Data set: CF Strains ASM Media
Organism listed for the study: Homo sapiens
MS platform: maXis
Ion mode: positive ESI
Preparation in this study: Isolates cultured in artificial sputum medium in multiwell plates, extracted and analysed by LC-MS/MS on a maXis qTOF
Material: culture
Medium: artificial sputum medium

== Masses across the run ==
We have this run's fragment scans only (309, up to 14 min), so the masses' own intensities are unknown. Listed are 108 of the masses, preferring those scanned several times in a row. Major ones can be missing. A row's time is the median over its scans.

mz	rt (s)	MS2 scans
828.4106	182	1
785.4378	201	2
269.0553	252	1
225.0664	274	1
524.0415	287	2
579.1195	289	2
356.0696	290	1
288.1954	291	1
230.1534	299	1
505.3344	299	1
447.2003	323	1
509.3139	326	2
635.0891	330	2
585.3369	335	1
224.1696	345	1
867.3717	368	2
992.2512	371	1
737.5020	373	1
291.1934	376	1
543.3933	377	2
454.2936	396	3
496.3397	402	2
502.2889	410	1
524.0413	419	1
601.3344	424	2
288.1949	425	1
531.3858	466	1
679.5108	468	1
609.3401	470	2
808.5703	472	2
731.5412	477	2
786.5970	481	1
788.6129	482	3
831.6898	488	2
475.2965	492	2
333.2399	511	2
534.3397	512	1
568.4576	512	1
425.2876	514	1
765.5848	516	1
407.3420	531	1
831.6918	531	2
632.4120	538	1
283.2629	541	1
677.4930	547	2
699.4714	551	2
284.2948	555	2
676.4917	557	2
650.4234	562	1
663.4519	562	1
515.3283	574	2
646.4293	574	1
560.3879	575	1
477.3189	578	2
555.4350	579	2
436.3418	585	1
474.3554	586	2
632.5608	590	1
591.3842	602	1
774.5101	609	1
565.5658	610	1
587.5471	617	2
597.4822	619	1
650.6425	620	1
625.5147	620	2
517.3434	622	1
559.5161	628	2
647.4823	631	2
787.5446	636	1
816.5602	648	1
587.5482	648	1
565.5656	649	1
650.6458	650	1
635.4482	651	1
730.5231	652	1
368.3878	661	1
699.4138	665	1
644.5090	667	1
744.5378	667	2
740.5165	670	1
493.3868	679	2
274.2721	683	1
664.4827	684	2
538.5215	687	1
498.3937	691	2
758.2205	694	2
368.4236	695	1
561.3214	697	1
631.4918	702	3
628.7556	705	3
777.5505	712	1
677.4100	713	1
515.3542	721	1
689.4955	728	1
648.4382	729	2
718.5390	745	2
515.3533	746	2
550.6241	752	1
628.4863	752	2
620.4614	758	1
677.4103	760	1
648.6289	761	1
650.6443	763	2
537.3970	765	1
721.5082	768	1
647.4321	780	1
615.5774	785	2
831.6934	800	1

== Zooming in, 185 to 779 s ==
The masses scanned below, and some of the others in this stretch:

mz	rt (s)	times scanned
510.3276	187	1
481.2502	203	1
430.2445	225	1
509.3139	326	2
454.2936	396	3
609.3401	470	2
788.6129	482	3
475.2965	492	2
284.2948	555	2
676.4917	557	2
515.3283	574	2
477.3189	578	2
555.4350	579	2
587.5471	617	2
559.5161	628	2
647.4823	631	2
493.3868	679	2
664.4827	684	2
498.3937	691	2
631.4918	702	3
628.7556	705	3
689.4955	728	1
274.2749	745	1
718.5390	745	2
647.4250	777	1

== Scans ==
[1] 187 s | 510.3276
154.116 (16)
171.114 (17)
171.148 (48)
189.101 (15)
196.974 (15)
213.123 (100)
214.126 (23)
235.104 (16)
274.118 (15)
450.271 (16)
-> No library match. Formula: undetermined.

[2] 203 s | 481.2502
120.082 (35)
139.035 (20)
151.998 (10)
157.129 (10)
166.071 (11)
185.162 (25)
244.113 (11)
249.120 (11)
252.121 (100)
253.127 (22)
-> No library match. Formula: undetermined.

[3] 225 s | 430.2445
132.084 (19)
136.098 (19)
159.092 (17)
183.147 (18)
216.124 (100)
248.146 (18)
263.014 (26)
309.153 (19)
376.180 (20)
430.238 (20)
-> Best ion formula, uncertain: C21H36NO8+. This scan alone may not settle the call. Much of the strong signal is not assigned to this ion.

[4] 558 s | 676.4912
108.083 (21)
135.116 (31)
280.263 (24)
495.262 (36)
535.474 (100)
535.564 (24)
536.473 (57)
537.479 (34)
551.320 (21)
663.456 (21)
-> Best ion formula, uncertain: C36H71NO8P+. Likely class: Glycerophospholipids.
Peaks:
  m/z 135.116 C10H15+
  m/z 280.263 C18H34NO+
  m/z 535.474 C34H63O4+

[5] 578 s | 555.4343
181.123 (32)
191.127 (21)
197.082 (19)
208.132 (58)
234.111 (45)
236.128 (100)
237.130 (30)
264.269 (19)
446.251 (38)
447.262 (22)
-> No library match. Formula: undetermined.

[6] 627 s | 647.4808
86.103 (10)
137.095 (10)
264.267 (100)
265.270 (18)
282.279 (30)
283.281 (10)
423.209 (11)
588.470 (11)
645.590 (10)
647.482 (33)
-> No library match. Formula: undetermined.

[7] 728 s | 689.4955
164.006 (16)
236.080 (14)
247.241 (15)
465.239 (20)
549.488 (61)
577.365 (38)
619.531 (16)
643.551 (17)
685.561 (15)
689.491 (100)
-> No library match. Formula: undetermined.

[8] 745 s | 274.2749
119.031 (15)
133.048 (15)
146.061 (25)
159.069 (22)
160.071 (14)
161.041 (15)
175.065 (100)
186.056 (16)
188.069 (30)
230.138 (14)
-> Best ion formula, uncertain: C16H36NO2+. Much of the strong signal is not assigned to this ion.

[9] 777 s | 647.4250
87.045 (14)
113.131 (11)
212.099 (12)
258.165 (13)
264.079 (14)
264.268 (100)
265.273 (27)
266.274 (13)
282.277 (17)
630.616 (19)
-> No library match. Formula: undetermined. Fragments with one fitting formula: 113.131 C8H17+, 87.045 C4H7O2+.

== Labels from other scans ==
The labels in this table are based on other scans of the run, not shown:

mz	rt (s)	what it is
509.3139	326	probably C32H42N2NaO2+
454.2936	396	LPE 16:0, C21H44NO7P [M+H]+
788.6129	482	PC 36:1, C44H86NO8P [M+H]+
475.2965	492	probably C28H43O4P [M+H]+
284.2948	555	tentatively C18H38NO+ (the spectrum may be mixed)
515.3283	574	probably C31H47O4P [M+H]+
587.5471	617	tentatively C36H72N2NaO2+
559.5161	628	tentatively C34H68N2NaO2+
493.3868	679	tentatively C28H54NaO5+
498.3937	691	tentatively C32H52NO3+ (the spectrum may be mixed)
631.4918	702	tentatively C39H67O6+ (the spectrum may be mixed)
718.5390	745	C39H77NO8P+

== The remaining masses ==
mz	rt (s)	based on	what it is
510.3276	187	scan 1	unknown
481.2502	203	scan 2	unknown
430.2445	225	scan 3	tentatively C21H36NO8+ (the spectrum may be mixed)
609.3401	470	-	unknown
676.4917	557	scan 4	tentatively C36H71NO8P+
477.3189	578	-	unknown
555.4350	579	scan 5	unknown
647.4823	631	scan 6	unknown
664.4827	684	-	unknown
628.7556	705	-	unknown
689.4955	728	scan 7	unknown
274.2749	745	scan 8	tentatively C16H36NO2+ (the spectrum may be mixed)
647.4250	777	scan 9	unknown